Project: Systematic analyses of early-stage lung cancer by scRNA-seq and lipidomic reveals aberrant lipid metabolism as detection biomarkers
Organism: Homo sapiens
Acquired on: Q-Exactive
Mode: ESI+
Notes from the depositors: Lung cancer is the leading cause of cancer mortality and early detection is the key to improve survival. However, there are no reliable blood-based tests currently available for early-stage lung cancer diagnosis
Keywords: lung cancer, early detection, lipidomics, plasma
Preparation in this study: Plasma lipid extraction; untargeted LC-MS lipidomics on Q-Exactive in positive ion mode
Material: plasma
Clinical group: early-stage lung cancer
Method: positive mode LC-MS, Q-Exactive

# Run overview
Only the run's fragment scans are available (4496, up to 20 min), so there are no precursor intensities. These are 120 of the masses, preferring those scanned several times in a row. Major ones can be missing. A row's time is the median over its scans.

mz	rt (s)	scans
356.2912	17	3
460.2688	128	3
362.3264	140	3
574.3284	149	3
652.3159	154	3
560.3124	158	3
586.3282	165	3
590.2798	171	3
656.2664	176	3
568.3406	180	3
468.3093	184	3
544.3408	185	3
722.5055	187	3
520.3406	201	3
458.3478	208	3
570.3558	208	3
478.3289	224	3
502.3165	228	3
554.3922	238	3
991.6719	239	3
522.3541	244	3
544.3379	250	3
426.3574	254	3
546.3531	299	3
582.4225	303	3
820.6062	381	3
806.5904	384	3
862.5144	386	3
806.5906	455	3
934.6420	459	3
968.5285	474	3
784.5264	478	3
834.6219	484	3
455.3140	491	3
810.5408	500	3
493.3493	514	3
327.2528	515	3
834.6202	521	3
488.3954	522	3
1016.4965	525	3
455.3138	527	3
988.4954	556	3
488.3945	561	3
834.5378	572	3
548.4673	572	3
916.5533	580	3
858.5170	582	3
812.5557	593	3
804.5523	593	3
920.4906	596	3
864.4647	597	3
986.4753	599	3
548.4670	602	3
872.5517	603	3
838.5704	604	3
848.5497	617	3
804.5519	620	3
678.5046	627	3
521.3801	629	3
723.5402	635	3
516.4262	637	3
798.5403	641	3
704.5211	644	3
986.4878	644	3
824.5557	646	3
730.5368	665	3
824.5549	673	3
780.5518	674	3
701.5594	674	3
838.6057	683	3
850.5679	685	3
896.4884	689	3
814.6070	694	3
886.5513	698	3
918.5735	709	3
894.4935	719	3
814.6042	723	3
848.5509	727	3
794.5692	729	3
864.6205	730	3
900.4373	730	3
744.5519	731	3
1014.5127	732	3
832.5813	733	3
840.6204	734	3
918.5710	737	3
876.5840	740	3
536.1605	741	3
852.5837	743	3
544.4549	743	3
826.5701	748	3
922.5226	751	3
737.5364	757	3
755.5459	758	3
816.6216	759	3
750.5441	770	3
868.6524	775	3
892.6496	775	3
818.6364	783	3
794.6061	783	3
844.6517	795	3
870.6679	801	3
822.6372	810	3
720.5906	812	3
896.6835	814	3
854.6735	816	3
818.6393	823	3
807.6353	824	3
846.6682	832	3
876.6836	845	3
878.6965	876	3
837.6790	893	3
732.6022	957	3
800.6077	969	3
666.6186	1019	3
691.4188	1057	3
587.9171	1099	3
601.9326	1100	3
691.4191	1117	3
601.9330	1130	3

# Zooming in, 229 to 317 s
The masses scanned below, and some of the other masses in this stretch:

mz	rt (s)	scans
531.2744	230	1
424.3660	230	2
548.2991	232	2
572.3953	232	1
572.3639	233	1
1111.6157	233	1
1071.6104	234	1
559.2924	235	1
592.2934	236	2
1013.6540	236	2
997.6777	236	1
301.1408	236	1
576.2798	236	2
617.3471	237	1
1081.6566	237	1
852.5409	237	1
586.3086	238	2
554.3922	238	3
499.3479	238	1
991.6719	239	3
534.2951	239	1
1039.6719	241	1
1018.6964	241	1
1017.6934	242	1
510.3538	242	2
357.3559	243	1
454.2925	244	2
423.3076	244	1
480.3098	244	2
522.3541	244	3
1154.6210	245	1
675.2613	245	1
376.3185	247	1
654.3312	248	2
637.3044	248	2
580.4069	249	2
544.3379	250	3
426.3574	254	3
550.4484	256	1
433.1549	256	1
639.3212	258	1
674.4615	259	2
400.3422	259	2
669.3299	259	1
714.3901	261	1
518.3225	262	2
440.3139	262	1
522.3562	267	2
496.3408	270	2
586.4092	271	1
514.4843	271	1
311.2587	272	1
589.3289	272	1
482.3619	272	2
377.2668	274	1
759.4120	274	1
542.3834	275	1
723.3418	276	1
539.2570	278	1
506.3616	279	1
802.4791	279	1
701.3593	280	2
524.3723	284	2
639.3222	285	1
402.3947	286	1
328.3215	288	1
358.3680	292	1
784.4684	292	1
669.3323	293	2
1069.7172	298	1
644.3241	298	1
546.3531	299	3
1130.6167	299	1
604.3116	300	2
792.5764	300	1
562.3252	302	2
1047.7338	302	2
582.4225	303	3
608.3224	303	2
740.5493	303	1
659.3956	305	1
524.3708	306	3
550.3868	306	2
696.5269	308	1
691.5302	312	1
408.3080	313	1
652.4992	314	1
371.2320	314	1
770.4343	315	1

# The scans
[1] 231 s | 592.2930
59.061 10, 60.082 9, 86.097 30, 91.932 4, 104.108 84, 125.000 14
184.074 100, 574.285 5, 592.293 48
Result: Tentative formulas, best first: C35H38N5O4+ 0.08. Low-mass fragments fit 104.108 C5H14NO+, 86.097 C5H12N+, 60.082 C3H10N+, 59.061 C2H7N2+. Commonly read as 104.108 (choline), though other structures fit.

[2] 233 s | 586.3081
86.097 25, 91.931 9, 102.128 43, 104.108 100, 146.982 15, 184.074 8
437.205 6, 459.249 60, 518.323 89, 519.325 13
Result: Tentative formulas, best first: C25H48NO14+ 0.22. Low-mass fragments fit 104.108 C5H14NO+, 102.128 C6H16N+, 86.097 C5H12N+. Commonly read as 104.108 (choline), though other structures fit.

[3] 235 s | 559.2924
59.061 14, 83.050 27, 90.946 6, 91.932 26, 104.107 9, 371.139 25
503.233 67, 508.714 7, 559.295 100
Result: Losses from the precursor: C4H8 to 503.233. Low-mass fragments fit 104.107 C5H14NO+, 59.061 C2H7N2+.

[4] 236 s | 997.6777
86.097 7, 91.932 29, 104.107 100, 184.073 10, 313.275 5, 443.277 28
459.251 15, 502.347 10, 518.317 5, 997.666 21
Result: Low-mass fragments fit 104.107 C5H14NO+, 86.097 C5H12N+. Commonly read as 104.107 (choline), though other structures fit.

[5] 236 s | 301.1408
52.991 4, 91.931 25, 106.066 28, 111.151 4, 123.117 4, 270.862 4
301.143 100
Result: Low-mass fragments fit 123.117 C9H15+, 106.066 C7H8N+.

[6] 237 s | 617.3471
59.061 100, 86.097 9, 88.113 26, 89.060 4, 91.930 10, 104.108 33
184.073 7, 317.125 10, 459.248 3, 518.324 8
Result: Low-mass fragments fit 104.108 C5H14NO+, 88.113 C5H14N+, 86.097 C5H12N+, 59.061 C2H7N2+. Commonly read as 104.108 (choline), though other structures fit.

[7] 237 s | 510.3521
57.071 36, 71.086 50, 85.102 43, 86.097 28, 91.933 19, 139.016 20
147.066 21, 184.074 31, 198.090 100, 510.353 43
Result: Ion formula probably C25H53NO7P+. (p = 0.58).
Candidates for C25H53NO7P [M]+, with the chance of each:
- CCCCCCCCCCCCCCCC(=O)OCC(O)COP(=O)(OC)OCC[N+](C)(C)C, p=33%
- something else, p=67%
Fragment ions:
- m/z 57.071 C4H9+
- m/z 71.086 C5H11+
- m/z 85.102 C6H13+
- m/z 86.097 C5H12N+
- m/z 139.016 C3H8O4P+
- m/z 147.066 C6H11O4+
- m/z 184.074 C5H15NO4P+
- m/z 198.090 C6H17NO4P+
- m/z 510.353 C25H53NO7P+ (precursor)

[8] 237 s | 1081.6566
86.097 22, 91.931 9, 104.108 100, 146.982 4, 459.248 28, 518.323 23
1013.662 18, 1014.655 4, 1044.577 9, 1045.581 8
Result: Ion formula probably C52H104KN2O14P2+. Another ion of the same compound would help confirm this. (p = 0.89).
Fragment ions:
- m/z 86.097 C5H12N+
- m/z 104.108 C5H14NO+

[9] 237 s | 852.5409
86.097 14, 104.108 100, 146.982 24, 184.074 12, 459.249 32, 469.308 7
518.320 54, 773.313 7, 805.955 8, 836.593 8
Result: Low-mass fragments fit 104.108 C5H14NO+, 86.097 C5H12N+. Commonly read as 104.108 (choline), though other structures fit.

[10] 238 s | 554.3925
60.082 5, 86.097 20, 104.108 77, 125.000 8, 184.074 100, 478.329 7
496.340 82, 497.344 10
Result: Likely formula C26H53N2O7P ([M+NH4]+, ion C26H57N3O7P+). (p = 0.72).
Fragment ions:
- m/z 60.082 C3H10N+
- m/z 86.097 C5H12N+
- m/z 104.108 C5H14NO+
- m/z 478.329 C24H49NO6P+ (loss of C2H8N2O)
- m/z 496.340 C24H51NO7P+ (loss of C2H6N2)

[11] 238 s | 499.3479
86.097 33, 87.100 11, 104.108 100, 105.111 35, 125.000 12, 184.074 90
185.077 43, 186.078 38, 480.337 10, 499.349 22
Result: Low-mass fragments fit 104.108 C5H14NO+, 86.097 C5H12N+. Commonly read as 104.108 (choline), though other structures fit.

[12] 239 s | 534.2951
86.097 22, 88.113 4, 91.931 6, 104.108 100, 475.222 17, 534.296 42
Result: Likely the lipid LPC 16:0 (C24H50NO7P, [M+K]+). (p = 0.83).
Fragment ions:
- m/z 86.097 C5H12N+
- m/z 88.113 C5H14N+
- m/z 104.108 C5H14NO+
- m/z 475.222 C21H41KO7P+ (loss of C3H9N)
- m/z 534.296 C24H50KNO7P+ (precursor)

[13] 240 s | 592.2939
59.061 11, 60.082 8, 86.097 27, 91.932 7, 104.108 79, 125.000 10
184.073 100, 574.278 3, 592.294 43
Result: Low-mass fragments fit 104.108 C5H14NO+, 86.097 C5H12N+, 60.082 C3H10N+, 59.061 C2H7N2+. Commonly read as 104.108 (choline), though other structures fit.

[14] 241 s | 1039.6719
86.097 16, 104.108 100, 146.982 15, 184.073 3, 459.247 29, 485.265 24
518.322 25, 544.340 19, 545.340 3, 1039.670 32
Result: Low-mass fragments fit 104.108 C5H14NO+, 86.097 C5H12N+. Commonly read as 104.108 (choline), though other structures fit.

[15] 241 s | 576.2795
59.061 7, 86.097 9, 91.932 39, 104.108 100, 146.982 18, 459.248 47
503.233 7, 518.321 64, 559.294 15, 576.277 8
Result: Low-mass fragments fit 104.108 C5H14NO+, 86.097 C5H12N+, 59.061 C2H7N2+. Commonly read as 104.108 (choline), though other structures fit.

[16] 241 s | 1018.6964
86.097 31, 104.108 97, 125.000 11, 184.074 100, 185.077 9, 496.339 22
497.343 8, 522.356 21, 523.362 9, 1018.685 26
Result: Low-mass fragments fit 104.108 C5H14NO+, 86.097 C5H12N+. Commonly read as 104.108 (choline), though other structures fit.

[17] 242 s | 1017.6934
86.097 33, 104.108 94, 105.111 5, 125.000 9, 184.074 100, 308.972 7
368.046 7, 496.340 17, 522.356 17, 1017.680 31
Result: Low-mass fragments fit 104.108 C5H14NO+, 86.097 C5H12N+. Commonly read as 104.108 (choline), though other structures fit.

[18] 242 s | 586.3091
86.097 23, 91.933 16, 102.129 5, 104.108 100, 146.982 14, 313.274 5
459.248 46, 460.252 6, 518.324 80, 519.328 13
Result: Low-mass fragments fit 104.108 C5H14NO+, 102.129 C6H16N+, 86.097 C5H12N+. Commonly read as 104.108 (choline), though other structures fit.

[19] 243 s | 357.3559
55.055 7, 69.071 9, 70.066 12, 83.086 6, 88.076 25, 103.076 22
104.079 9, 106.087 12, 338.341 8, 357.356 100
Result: Tentative formulas, best first: C20H45N4O+ 0.20. Low-mass fragments fit 106.087 C4H12NO2+, 88.076 C4H10NO+, 83.086 C6H11+, 70.066 C4H8N+, 69.071 C5H9+, 55.055 C4H7+. Commonly read as 70.066 (proline immonium), though other structures fit.

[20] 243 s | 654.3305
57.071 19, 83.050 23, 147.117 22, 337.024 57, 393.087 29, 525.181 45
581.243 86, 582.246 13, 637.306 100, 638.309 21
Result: Tentatively CC(C)(C)c1ccc(OP2(=O)OCC3(CO2)COP(=O)(Oc2ccc(C(C)(C)C)cc2C(C)(C)C)OC3)c(C(C)(C)C)c1 (C33H50O8P2, [M+NH4]+). (p = 0.64).
Candidates for C33H50O8P2 [M+NH4]+, with the chance of each:
- CC(C)(C)c1ccc(OP2(=O)OCC3(CO2)COP(=O)(Oc2ccc(C(C)(C)C)cc2C(C)(C)C)OC3)c(C(C)(C)C)c1, p=64%
- something else, p=36%
Fragment ions:
- m/z 57.071 C4H9+
- m/z 83.050 C5H7O+
- m/z 147.117 C11H15+
- m/z 393.087 C15H23O8P2+
- m/z 525.181 C25H35O8P2+ (loss of C8H19N)
- m/z 581.243 C29H43O8P2+ (loss of C4H11N)
- m/z 637.306 C33H51O8P2+ (loss of NH3)

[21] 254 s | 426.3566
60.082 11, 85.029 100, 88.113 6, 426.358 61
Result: The ion is C25H48NO4+. (p = 1.00). Likely class: Fatty Acyls.
Fragment ions:
- m/z 60.082 C3H10N+
- m/z 85.029 C4H5O2+
- m/z 88.113 C5H14N+
- m/z 426.358 C25H48NO4+ (precursor)

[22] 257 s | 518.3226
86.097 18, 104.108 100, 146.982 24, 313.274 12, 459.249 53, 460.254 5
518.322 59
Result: LPC 16:0, C24H50NO7P, [M+Na]+ (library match).
Fragment ions:
- m/z 86.097 C5H12N+
- m/z 104.108 C5H14NO+
- m/z 146.982 C2H5NaO4P+
- m/z 313.274 C19H37O3+
- m/z 459.249 C21H41NaO7P+ (loss of C3H9N)
- m/z 518.322 C24H50NNaO7P+ (precursor)

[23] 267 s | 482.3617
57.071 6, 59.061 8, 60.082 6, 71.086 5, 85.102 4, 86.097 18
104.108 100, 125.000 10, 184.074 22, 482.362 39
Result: LPC O-16:0, C24H52NO6P, [M+H]+ (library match).
Fragment ions:
- m/z 57.071 C4H9+
- m/z 60.082 C3H10N+
- m/z 71.086 C5H11+
- m/z 85.102 C6H13+
- m/z 86.097 C5H12N+
- m/z 104.108 C5H14NO+
- m/z 125.000 C2H6O4P+
- m/z 184.074 C5H15NO4P+
- m/z 482.362 C24H53NO6P+ (precursor)

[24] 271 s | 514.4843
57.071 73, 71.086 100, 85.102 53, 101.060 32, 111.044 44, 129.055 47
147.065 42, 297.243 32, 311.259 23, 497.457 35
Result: Likely formula C31H60O4 ([M+NH4]+, ion C31H64NO4+). (p = 0.99). Likely class: Fatty Acyls.
Candidates for C31H60O4 [M+NH4]+, with the chance of each:
- 1-O-dodecyl 6-O-tridecyl hexanedioate, CCCCCCCCCCCCCOC(=O)CCCCC(=O)OCCCCCCCCCCCC, p=11%
- CC(C)CCCCCCCCCCOC(=O)CCCCC(=O)OCCCCCCCCCC(C)C (in silico), p=4%
- something else, p=85%
Fragment ions:
- m/z 57.071 C4H9+
- m/z 71.086 C5H11+
- m/z 85.102 C6H13+
- m/z 101.060 C5H9O2+
- m/z 111.044 C6H7O2+
- m/z 129.055 C6H9O3+
- m/z 147.065 C6H11O4+
- m/z 497.457 C31H61O4+ (loss of NH3)

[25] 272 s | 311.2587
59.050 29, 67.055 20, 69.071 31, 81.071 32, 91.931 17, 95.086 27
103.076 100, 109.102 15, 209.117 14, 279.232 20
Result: The ion is C19H35O3+. (p = 0.99).
Fragment ions:
- m/z 59.050 C3H7O+
- m/z 67.055 C5H7+
- m/z 69.071 C5H9+
- m/z 81.071 C6H9+
- m/z 95.086 C7H11+
- m/z 103.076 C5H11O2+
- m/z 109.102 C8H13+
- m/z 279.232 C18H31O2+ (loss of CH4O)

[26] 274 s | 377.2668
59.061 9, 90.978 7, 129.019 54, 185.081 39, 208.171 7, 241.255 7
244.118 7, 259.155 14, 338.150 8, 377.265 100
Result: [M+Na]+ of MG 18:2, C21H38O4. Another ion of the same compound would help confirm this. (p = 0.91).
Fragment ions:
- m/z 129.019 C5H5O4+
- m/z 241.255 C16H33O+ (loss of C5H5NaO3)
- m/z 377.265 C21H38NaO4+ (precursor)

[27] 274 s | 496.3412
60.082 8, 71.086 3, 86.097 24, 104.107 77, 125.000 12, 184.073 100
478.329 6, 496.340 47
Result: Level 3: LPC 16:0 | C24H50NO7P | [M+H]+.
Fragment ions:
- m/z 60.082 C3H10N+
- m/z 86.097 C5H12N+
- m/z 104.107 C5H14NO+
- m/z 125.000 C2H6O4P+
- m/z 184.073 C5H15NO4P+
- m/z 478.329 C24H49NO6P+ (loss of H2O)
- m/z 496.340 C24H51NO7P+ (precursor)

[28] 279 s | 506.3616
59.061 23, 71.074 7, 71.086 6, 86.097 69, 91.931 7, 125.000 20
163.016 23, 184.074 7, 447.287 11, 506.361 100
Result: The ion is C26H53NO6P+. (p = 1.00). Likely class: Glycerophospholipids.
Fragment ions:
- m/z 71.086 C5H11+
- m/z 86.097 C5H12N+
- m/z 125.000 C2H6O4P+
- m/z 163.016 C5H8O4P+
- m/z 184.074 C5H15NO4P+
- m/z 447.287 C23H44O6P+ (loss of C3H9N)
- m/z 506.361 C26H53NO6P+ (precursor)

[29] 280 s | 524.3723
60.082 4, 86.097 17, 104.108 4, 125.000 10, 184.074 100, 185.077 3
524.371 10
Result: Lipid: LPC 18:0 (C26H54NO7P, [M+H]+). The spectrum gives chain length, not branching or attachment site.
Fragment ions:
- m/z 86.097 C5H12N+
- m/z 125.000 C2H6O4P+
- m/z 184.074 C5H15NO4P+
- m/z 524.371 C26H55NO7P+ (precursor)

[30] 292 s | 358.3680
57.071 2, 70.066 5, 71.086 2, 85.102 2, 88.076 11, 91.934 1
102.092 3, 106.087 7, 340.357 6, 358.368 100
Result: The ion is C22H48NO2+. (p = 1.00).
Fragment ions:
- m/z 57.071 C4H9+
- m/z 71.086 C5H11+
- m/z 85.102 C6H13+
- m/z 340.357 C22H46NO+ (loss of H2O)
- m/z 358.368 C22H48NO2+ (precursor)

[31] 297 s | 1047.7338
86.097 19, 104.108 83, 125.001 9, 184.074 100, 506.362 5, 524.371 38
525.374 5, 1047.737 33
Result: The ion is C52H109N2O14P2+. (p = 0.99). Likely class: Glycerophospholipids.
Fragment ions:
- m/z 86.097 C5H12N+
- m/z 104.108 C5H14NO+
- m/z 125.001 C2H6O4P+
- m/z 184.074 C5H15NO4P+
- m/z 1047.737 C52H109N2O14P2+ (precursor)

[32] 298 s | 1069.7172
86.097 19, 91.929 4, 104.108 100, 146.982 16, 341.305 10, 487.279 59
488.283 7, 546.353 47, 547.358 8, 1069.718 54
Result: The ion is C52H108N2NaO14P2+. (p = 0.99). Likely class: Glycerophospholipids.
Fragment ions:
- m/z 86.097 C5H12N+
- m/z 104.108 C5H14NO+
- m/z 1069.718 C52H108N2NaO14P2+ (precursor)

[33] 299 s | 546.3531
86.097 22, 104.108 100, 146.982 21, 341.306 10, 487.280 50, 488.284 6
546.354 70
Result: The ion is C26H54NNaO7P+. (p = 1.00). Likely class: Glycerophospholipids.
Fragment ions:
- m/z 86.097 C5H12N+
- m/z 104.108 C5H14NO+
- m/z 146.982 C2H5NaO4P+
- m/z 341.306 C21H41O3+
- m/z 487.280 C23H45NaO7P+ (loss of C3H9N)
- m/z 546.354 C26H54NNaO7P+ (precursor)

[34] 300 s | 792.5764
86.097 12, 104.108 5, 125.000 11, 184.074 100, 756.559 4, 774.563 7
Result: [M+H]+ of PC 34:1;O2, C42H82NO10P. (p = 0.94).
Fragment ions:
- m/z 86.097 C5H12N+
- m/z 104.108 C5H14NO+
- m/z 125.000 C2H6O4P+
- m/z 184.074 C5H15NO4P+
- m/z 756.559 C42H79NO8P+ (loss of 2 H2O)
- m/z 774.563 C42H81NO9P+ (loss of H2O)

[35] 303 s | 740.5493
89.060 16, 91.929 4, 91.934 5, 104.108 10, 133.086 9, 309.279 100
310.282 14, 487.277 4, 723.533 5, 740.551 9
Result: Likely formula C38H74O12 ([M+NH4]+, ion C38H78NO12+). (p = 0.96). Likely class: Fatty Acyls.
Candidates for C38H74O12 [M+NH4]+, with the chance of each:
- CCCCCCCCC=CCCCCCCCC(=O)OCCOCCOCCOCCOCCOCCOCCOCCOCCOCCO (in silico), p=22%
- something else, p=78%
Fragment ions:
- m/z 89.060 C4H9O2+
- m/z 133.086 C6H13O3+
- m/z 309.279 C20H37O2+
- m/z 723.533 C38H75O12+ (loss of NH3)
- m/z 740.551 C38H78NO12+ (precursor)

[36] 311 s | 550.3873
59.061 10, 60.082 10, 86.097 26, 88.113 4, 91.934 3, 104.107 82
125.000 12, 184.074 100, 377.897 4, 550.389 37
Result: Fragments are those of a lysophosphatidylcholine. Mass fits LPC 20:1, C28H56NO7P, as [M+H]+. The chain is known only by its carbons and double bonds.
Fragment ions:
- m/z 60.082 C3H10N+
- m/z 86.097 C5H12N+
- m/z 104.107 C5H14NO+
- m/z 125.000 C2H6O4P+
- m/z 184.074 C5H15NO4P+
- m/z 550.389 C28H57NO7P+ (precursor)

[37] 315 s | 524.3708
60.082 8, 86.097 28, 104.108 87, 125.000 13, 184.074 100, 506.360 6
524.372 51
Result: Level 3: LPC 18:0 | C26H54NO7P | [M+H]+.
Fragment ions:
- m/z 60.082 C3H10N+
- m/z 86.097 C5H12N+
- m/z 104.108 C5H14NO+
- m/z 125.000 C2H6O4P+
- m/z 184.074 C5H15NO4P+
- m/z 506.360 C26H53NO6P+ (loss of H2O)
- m/z 524.372 C26H55NO7P+ (precursor)

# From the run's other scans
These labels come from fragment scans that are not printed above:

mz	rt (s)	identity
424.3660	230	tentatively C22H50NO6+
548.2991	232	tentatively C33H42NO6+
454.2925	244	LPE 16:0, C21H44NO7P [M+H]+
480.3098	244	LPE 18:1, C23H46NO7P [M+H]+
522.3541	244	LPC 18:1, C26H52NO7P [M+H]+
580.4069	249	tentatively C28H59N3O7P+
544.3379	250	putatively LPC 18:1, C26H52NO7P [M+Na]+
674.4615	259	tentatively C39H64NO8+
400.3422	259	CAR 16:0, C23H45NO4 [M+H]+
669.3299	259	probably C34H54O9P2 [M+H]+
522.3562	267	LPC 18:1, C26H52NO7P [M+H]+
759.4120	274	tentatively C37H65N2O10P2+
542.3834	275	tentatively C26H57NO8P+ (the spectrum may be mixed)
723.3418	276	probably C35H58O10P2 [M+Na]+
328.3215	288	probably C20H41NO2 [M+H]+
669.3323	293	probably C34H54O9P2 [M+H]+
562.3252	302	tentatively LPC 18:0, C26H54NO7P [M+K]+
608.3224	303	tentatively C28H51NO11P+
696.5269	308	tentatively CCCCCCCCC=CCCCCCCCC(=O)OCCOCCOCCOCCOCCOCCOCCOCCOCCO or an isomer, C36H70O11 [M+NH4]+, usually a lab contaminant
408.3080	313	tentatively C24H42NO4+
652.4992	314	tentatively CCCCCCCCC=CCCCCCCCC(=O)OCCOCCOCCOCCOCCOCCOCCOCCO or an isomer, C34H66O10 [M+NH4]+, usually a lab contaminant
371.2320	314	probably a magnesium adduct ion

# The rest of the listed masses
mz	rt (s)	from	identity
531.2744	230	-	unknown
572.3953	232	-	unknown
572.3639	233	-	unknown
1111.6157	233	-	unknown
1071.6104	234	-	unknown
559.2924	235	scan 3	unknown
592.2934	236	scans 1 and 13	unknown
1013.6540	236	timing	probably [2M+Na]+ of the molecule that gives 534.2951 (likely LPC 16:0)
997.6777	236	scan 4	unknown
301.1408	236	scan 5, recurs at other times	unknown (perhaps background, or a peak's tail)
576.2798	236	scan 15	unknown
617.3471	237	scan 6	unknown
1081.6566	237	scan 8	tentatively C52H104KN2O14P2+
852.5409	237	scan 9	unknown
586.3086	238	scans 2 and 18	unknown
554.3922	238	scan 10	probably C26H53N2O7P [M+NH4]+
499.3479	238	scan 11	unknown
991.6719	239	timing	probably [2M+H]+ of the molecule that gives 534.2951 (likely LPC 16:0)
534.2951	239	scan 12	likely LPC 16:0, C24H50NO7P [M+K]+
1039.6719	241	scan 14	unknown
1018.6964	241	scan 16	unknown
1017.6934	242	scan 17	unknown
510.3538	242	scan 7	tentatively C25H53NO7P+
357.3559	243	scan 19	unknown
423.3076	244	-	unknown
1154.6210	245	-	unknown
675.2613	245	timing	probably [M+K]+ of the molecule that gives 654.3312 (C33H50O8P2), usually a lab contaminant
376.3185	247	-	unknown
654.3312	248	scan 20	tentatively CC(C)(C)c1ccc(OP2(=O)OCC3(CO2)COP(=O)(Oc2ccc(C(C)(C)C)cc2C(C)(C)C)OC3)c(C(C)(C)C)c1, C33H50O8P2 [M+NH4]+, usually a lab contaminant
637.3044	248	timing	probably [M+H]+ of the molecule that gives 654.3312 (C33H50O8P2), usually a lab contaminant
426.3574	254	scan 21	C25H48NO4+
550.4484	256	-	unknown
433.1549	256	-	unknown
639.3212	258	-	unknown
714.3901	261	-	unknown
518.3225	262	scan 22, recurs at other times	putatively LPC 16:0, C24H50NO7P [M+Na]+ (perhaps background, or a peak's tail)
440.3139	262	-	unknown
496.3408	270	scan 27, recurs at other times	LPC 16:0, C24H50NO7P [M+H]+ (perhaps background, or a peak's tail)
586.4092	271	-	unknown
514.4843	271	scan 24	probably C31H60O4 [M+NH4]+
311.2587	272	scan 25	C19H35O3+
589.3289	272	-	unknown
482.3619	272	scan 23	putatively LPC O-16:0, C24H52NO6P [M+H]+
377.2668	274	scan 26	likely MG 18:2, C21H38O4 [M+Na]+
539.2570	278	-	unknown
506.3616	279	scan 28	C26H53NO6P+
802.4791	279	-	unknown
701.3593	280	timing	probably [M+H]+ of the molecule that gives 723.3418 (C35H58O10P2)
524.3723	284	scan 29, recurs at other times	LPC 18:0, C26H54NO7P [M+H]+ (perhaps background, or a peak's tail)
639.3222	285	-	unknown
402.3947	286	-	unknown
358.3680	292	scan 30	C22H48NO2+
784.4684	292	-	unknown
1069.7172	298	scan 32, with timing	probably [2M+Na]+ of the molecule that gives 562.3252 (tentatively LPC 18:0)
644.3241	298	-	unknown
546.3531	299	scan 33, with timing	probably [M+Na]+ of the molecule that gives 562.3252 (tentatively LPC 18:0)
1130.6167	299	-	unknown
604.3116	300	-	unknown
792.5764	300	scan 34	PC 34:1;O2, C42H82NO10P [M+H]+
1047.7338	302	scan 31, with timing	probably [2M+H]+ of the molecule that gives 562.3252 (tentatively LPC 18:0)
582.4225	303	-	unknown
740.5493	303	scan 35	probably C38H74O12 [M+NH4]+
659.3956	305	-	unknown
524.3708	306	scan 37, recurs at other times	LPC 18:0, C26H54NO7P [M+H]+ (perhaps background, or a peak's tail)
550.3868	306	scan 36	LPC 20:1, C28H56NO7P [M+H]+
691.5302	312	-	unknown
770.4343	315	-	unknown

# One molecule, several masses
- At 239 s, 3 masses probably come from one molecule, likely LPC 16:0 (C24H50NO7P): 534.2951 [M+K]+, 991.6719 [2M+H]+ and 1013.6540 [2M+Na]+.
- At 248 s, 3 masses probably come from one molecule, tentatively CC(C)(C)c1ccc(OP2(=O)OCC3(CO2)COP(=O)(Oc2ccc(C(C)(C)C)cc2C(C)(C)C)OC3)c(C(C)(C)C)c1 (C33H50O8P2), usually a lab contaminant: 654.3312 [M+NH4]+, 637.3044 [M+H]+ and 675.2613 [M+K]+.
- At 276 s, 2 masses probably come from one molecule, C35H58O10P2: 723.3418 [M+Na]+ and 701.3593 [M+H]+.
- At 302 s, 4 masses probably come from one molecule, tentatively LPC 18:0 (C26H54NO7P): 562.3252 [M+K]+, 546.3531 [M+Na]+, 1047.7338 [2M+H]+ and 1069.7172 [2M+Na]+.